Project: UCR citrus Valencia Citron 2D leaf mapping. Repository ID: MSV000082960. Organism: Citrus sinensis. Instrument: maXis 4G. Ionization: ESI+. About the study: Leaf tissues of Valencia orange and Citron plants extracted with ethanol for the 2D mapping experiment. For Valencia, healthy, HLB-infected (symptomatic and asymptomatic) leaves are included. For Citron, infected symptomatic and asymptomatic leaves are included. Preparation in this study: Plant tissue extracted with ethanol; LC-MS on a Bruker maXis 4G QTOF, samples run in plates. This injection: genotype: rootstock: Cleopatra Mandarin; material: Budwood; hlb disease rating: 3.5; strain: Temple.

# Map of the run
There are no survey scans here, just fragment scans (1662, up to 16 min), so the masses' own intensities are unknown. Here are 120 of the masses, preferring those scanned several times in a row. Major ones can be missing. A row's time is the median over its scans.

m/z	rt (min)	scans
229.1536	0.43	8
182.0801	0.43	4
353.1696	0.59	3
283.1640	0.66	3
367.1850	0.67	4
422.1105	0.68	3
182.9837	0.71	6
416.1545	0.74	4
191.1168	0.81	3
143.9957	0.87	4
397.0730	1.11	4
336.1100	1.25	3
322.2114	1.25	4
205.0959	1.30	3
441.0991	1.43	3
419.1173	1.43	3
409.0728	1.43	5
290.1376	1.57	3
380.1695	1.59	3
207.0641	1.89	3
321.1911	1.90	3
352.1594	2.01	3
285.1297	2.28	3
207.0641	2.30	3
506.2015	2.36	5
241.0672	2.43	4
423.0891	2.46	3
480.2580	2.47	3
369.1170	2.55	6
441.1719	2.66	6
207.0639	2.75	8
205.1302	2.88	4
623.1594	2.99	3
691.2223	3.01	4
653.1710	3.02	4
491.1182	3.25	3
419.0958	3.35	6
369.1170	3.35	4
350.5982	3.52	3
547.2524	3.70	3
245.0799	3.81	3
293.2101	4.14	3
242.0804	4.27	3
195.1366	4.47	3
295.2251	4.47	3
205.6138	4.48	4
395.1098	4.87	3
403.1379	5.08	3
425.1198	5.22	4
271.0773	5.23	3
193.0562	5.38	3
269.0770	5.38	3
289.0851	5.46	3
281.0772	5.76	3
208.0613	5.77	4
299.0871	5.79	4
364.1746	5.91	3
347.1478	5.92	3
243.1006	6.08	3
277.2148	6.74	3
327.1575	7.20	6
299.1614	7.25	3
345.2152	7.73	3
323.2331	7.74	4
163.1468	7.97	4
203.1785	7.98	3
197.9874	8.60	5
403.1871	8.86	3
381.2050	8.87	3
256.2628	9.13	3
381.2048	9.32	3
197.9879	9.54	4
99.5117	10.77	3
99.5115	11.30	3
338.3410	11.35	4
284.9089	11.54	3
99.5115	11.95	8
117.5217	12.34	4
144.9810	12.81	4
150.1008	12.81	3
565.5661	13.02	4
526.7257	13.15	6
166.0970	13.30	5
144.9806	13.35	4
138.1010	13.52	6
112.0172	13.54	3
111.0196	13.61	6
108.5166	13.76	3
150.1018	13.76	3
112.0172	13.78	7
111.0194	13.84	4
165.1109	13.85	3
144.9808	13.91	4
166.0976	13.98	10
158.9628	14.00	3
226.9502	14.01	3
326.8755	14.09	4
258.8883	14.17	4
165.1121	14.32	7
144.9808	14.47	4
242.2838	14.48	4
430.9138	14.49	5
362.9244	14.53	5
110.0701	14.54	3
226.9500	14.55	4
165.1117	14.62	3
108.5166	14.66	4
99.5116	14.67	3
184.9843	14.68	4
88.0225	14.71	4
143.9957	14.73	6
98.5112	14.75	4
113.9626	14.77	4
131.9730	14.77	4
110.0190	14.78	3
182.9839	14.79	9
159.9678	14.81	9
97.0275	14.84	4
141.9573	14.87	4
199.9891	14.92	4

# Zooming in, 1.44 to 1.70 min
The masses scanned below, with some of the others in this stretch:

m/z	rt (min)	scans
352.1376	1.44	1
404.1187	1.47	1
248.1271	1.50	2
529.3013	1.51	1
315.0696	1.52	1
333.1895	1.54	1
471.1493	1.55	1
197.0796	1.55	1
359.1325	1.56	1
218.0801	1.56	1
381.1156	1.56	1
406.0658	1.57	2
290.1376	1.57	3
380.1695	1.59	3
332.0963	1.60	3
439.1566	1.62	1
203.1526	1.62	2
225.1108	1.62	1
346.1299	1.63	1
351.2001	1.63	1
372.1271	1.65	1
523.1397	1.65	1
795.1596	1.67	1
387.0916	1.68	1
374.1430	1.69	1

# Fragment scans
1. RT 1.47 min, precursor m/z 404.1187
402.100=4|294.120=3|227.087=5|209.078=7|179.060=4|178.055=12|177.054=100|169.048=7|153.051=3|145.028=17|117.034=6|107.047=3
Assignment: [M+NH4]+ of C16H18O11, probably O-Feruloylgalactaric acid, COc1cc(C=CC(=O)OC(C(=O)O)C(O)C(O)C(O)C(=O)O)ccc1O.
Annotated peaks: 209.078 C11H13O4+ | 177.054 C10H9O3+ feruloyl acylium | 169.048 C8H9O4+ | 145.028 C9H5O2+ | 117.034 C8H5O+
Possible structures for C16H18O11 [M+NH4]+ (probability): O-Feruloylgalactaric acid, COc1cc(C=CC(=O)OC(C(=O)O)C(O)C(O)C(O)C(=O)O)ccc1O: 0.77 | none of these: 0.23

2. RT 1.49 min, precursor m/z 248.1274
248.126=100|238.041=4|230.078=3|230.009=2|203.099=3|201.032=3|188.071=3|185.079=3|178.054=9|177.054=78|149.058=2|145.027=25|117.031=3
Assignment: Best ion formula, uncertain: C14H18NO3+. A better scan would help confirm this.
Annotated peaks: 248.126 C14H18NO3+ precursor | 177.054 C10H9O3+ loss of C4H9N | 145.027 C9H5O2+

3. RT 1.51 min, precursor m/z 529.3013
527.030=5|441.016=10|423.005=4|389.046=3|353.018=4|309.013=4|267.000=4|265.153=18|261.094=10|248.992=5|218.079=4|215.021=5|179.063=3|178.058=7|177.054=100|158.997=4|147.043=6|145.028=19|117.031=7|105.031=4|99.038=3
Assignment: Best ion formula, uncertain: C28H41N4O6+. Another ion of the same compound would help confirm this.
Annotated peaks: 265.153 C14H21N2O3+ | 177.054 C10H9O3+ | 147.043 C9H7O2+ | 145.028 C9H5O2+

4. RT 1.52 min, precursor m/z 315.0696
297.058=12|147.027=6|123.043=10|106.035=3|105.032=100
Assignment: [M+H]+ of C13H14O9; best candidate, uncertain: 2-benzoyloxy-3,4,5-trihydroxyhexanedioic acid, O=C(OC(C(=O)O)C(O)C(O)C(O)C(=O)O)c1ccccc1.
Annotated peaks: 297.058 C13H13O8+ loss of H2O | 147.027 C5H7O5+ | 123.043 C7H7O2+ | 105.032 C7H5O+
Possible structures for C13H14O9 [M+H]+ (probability): 2-benzoyloxy-3,4,5-trihydroxyhexanedioic acid, O=C(OC(C(=O)O)C(O)C(O)C(O)C(=O)O)c1ccccc1: 0.65 | none of these: 0.35

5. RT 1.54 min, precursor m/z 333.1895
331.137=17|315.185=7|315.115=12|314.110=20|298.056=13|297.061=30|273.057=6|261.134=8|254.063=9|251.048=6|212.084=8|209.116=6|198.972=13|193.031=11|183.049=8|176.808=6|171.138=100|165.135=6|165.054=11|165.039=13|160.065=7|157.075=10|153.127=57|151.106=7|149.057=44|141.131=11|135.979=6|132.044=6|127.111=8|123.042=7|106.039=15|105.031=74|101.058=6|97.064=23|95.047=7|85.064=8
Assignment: Best ion formula, uncertain: C16H29O7+. Some main peaks are unassigned, so the spectrum may be mixed.

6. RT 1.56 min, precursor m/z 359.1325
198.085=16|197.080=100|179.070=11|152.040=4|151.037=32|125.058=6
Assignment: Tentatively COc1cc(C(=O)CCOC2OC(CO)C(O)C(O)C2O)ccc1O or a related isomer (C16H22O9, [M+H]+).
Annotated peaks: 197.080 C10H13O4+ | 179.070 C10H11O3+ | 151.037 C8H7O3+ | 125.058 C7H9O2+
Possible structures for C16H22O9 [M+H]+ (probability): COc1cc(C(=O)CCOC2OC(CO)C(O)C(O)C2O)ccc1O: 0.19 | none of these: 0.81

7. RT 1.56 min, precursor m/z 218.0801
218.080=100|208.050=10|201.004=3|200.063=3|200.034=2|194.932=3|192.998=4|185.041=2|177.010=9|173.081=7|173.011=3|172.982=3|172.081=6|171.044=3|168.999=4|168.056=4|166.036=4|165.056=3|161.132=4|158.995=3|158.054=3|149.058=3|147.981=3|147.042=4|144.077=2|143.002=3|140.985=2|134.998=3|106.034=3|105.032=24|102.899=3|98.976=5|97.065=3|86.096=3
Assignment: Best ion formula, uncertain: C12H12NO3+.

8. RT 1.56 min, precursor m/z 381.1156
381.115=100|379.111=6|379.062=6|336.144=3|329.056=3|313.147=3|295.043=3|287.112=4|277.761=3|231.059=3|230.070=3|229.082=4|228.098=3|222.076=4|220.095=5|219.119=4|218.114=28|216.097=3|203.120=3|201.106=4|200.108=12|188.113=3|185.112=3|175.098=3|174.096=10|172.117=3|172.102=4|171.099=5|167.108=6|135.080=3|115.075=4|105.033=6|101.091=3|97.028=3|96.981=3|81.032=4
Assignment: Appears at about the same time as scan 6, and together they fit one molecule, C16H22O9, as [M+H]+ there and [M+Na]+ here. So this ion is probably C16H22NaO9+.

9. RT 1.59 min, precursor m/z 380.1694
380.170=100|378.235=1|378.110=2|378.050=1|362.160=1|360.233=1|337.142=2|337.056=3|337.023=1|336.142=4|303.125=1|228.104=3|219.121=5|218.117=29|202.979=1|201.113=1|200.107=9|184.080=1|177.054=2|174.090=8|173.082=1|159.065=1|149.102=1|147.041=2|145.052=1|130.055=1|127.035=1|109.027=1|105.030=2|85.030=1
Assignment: Best ion formula, uncertain: C19H26NO7+. A better scan would help confirm this.
Annotated peaks: 380.170 C19H26NO7+ precursor | 362.160 C19H24NO6+ loss of H2O | 336.142 C17H22NO6+ loss of C2H4O | 218.117 C13H16NO2+ | 177.054 C10H9O3+ | 174.090 C11H12NO+

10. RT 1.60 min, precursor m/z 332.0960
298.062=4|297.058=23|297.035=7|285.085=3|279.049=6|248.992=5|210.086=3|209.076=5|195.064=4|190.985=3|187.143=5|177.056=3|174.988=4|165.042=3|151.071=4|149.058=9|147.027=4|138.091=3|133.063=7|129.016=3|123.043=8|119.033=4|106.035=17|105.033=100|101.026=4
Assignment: Elutes with scan 4, and the two masses fit one molecule, C13H14O9, as [M+H]+ there and [M+NH4]+ here. So this ion is probably C13H18NO9+.
Annotated peaks: 297.058 C13H13O8+ loss of H2O + NH3 | 279.049 C13H11O7+ loss of 2 H2O + NH3 | 195.064 C10H11O4+ | 149.058 C9H9O2+ | 123.043 C7H7O2+ | 105.033 C7H5O+
Possible structures for C13H14O9 [M+NH4]+ (probability): 2-benzoyloxy-3,4,5-trihydroxyhexanedioic acid, O=C(OC(C(=O)O)C(O)C(O)C(O)C(=O)O)c1ccccc1: 0.45 | O=C(OC(C(O)C(=O)O)C(O)C(O)C(=O)O)c1ccccc1 (in silico): 0.04 | none of these: 0.51

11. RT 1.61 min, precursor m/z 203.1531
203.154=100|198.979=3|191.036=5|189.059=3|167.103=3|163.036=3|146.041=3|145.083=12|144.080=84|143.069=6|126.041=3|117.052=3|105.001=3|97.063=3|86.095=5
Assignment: Ion C13H19N2+, likely [M+H]+ of C13H18N2; structure open. Class: Indoles and derivatives. A better scan would help confirm this.
Annotated peaks: 203.154 C13H19N2+ precursor | 144.080 C10H10N+ loss of C3H9N | 86.095 C5H12N+

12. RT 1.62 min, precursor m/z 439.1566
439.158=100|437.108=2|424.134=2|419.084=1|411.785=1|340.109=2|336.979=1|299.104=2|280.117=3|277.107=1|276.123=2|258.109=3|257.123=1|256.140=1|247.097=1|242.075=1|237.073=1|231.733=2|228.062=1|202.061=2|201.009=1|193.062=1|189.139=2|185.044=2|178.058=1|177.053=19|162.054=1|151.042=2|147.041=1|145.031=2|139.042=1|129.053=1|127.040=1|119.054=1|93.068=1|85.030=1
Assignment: Best ion formula, uncertain: C19H28NaO10+. Another ion of the same compound would help confirm this.
Annotated peaks: 439.158 C19H28NaO10+ precursor | 277.107 C15H17O5+ | 257.123 C9H21O8+ | 247.097 C14H15O4+ | 185.044 C8H9O5+ | 177.053 C10H9O3+ | 147.041 C7H8NaO2+

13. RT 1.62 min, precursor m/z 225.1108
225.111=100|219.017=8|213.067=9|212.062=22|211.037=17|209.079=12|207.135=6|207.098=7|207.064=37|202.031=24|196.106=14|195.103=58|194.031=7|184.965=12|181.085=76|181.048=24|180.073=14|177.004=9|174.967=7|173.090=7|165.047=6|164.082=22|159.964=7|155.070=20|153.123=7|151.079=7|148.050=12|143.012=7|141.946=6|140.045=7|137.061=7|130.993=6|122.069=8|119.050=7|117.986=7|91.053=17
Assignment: Best ion formula, uncertain: C12H17O4+.

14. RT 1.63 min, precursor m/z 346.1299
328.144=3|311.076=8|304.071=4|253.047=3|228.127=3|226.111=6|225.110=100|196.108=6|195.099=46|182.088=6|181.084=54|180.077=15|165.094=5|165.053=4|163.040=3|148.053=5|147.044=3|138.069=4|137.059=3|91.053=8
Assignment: Best ion formula, uncertain: C15H24NO6S+.
Annotated peaks: 225.110 C12H17O4+ | 195.099 C11H15O3+ | 181.084 C10H13O3+ | 165.094 C7H17O2S+ | 165.053 C9H9O3+ | 91.053 C7H7+

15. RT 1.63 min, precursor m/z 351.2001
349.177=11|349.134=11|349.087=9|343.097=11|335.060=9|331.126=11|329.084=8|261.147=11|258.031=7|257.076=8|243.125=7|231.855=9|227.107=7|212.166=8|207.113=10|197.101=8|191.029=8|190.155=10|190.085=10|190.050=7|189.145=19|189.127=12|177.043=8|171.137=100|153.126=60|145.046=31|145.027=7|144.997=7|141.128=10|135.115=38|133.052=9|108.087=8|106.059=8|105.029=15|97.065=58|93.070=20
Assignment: Best ion formula, uncertain: C16H31O8+.
Annotated peaks: 261.147 C16H21O3+ | 197.101 C7H17O6+ | 189.127 C13H17O+ | 171.137 C10H19O2+ | 153.126 C10H17O+ | 145.027 C9H5O2+ | 141.128 C9H17O+ | 135.115 C10H15+ | 97.065 C6H9O+ | 93.070 C7H9+

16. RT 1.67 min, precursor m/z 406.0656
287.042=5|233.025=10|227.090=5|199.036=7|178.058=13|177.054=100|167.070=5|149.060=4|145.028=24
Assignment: Candidate ion formulas, none certain: C15H15F3N3O5S+, score 0.15. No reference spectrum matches.

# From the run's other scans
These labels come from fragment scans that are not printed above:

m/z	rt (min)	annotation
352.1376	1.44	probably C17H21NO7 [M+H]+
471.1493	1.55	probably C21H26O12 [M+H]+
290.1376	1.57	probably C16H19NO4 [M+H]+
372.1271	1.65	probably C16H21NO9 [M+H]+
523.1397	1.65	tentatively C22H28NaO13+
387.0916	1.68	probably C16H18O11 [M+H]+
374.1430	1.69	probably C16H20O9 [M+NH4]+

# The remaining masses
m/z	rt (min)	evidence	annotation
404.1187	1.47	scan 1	likely O-Feruloylgalactaric acid, C16H18O11 [M+NH4]+
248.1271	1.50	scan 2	tentatively C14H18NO3+
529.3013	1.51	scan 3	tentatively C28H41N4O6+
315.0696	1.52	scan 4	tentatively 2-benzoyloxy-3,4,5-trihydroxyhexanedioic acid, C13H14O9 [M+H]+
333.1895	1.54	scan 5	tentatively C16H29O7+ (the spectrum may be mixed)
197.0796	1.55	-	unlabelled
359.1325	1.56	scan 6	tentatively COc1cc(C(=O)CCOC2OC(CO)C(O)C(O)C2O)ccc1O or an isomer, C16H22O9 [M+H]+
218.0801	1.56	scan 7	tentatively C12H12NO3+
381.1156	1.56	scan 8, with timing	probably [M+Na]+ of the molecule that gives 359.1325 (tentatively COc1cc(C(=O)CCOC2OC(CO)C(O)C(O)C2O)ccc1O or an isomer)
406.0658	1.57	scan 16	unlabelled
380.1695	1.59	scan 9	tentatively C19H26NO7+
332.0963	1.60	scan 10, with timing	probably [M+NH4]+ of the molecule that gives 315.0696 (C13H14O9)
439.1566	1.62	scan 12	tentatively C19H28NaO10+
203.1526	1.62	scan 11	probably C13H18N2 [M+H]+
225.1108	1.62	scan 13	tentatively C12H17O4+
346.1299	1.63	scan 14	tentatively C15H24NO6S+
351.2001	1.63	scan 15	tentatively C16H31O8+
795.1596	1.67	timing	probably [2M+Na]+ of the molecule that gives 387.0916 (C16H18O11)

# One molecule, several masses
- At 1.52 min, 2 masses probably come from one molecule, tentatively 2-benzoyloxy-3,4,5-trihydroxyhexanedioic acid (C13H14O9): 315.0696 [M+H]+ and 332.0963 [M+NH4]+.
- At 1.56 min, 2 masses probably come from one molecule, tentatively COc1cc(C(=O)CCOC2OC(CO)C(O)C(O)C2O)ccc1O or an isomer (C16H22O9): 359.1325 [M+H]+ and 381.1156 [M+Na]+.
- At 1.68 min, 2 masses probably come from one molecule, C16H18O11: 387.0916 [M+H]+ and 795.1596 [2M+Na]+.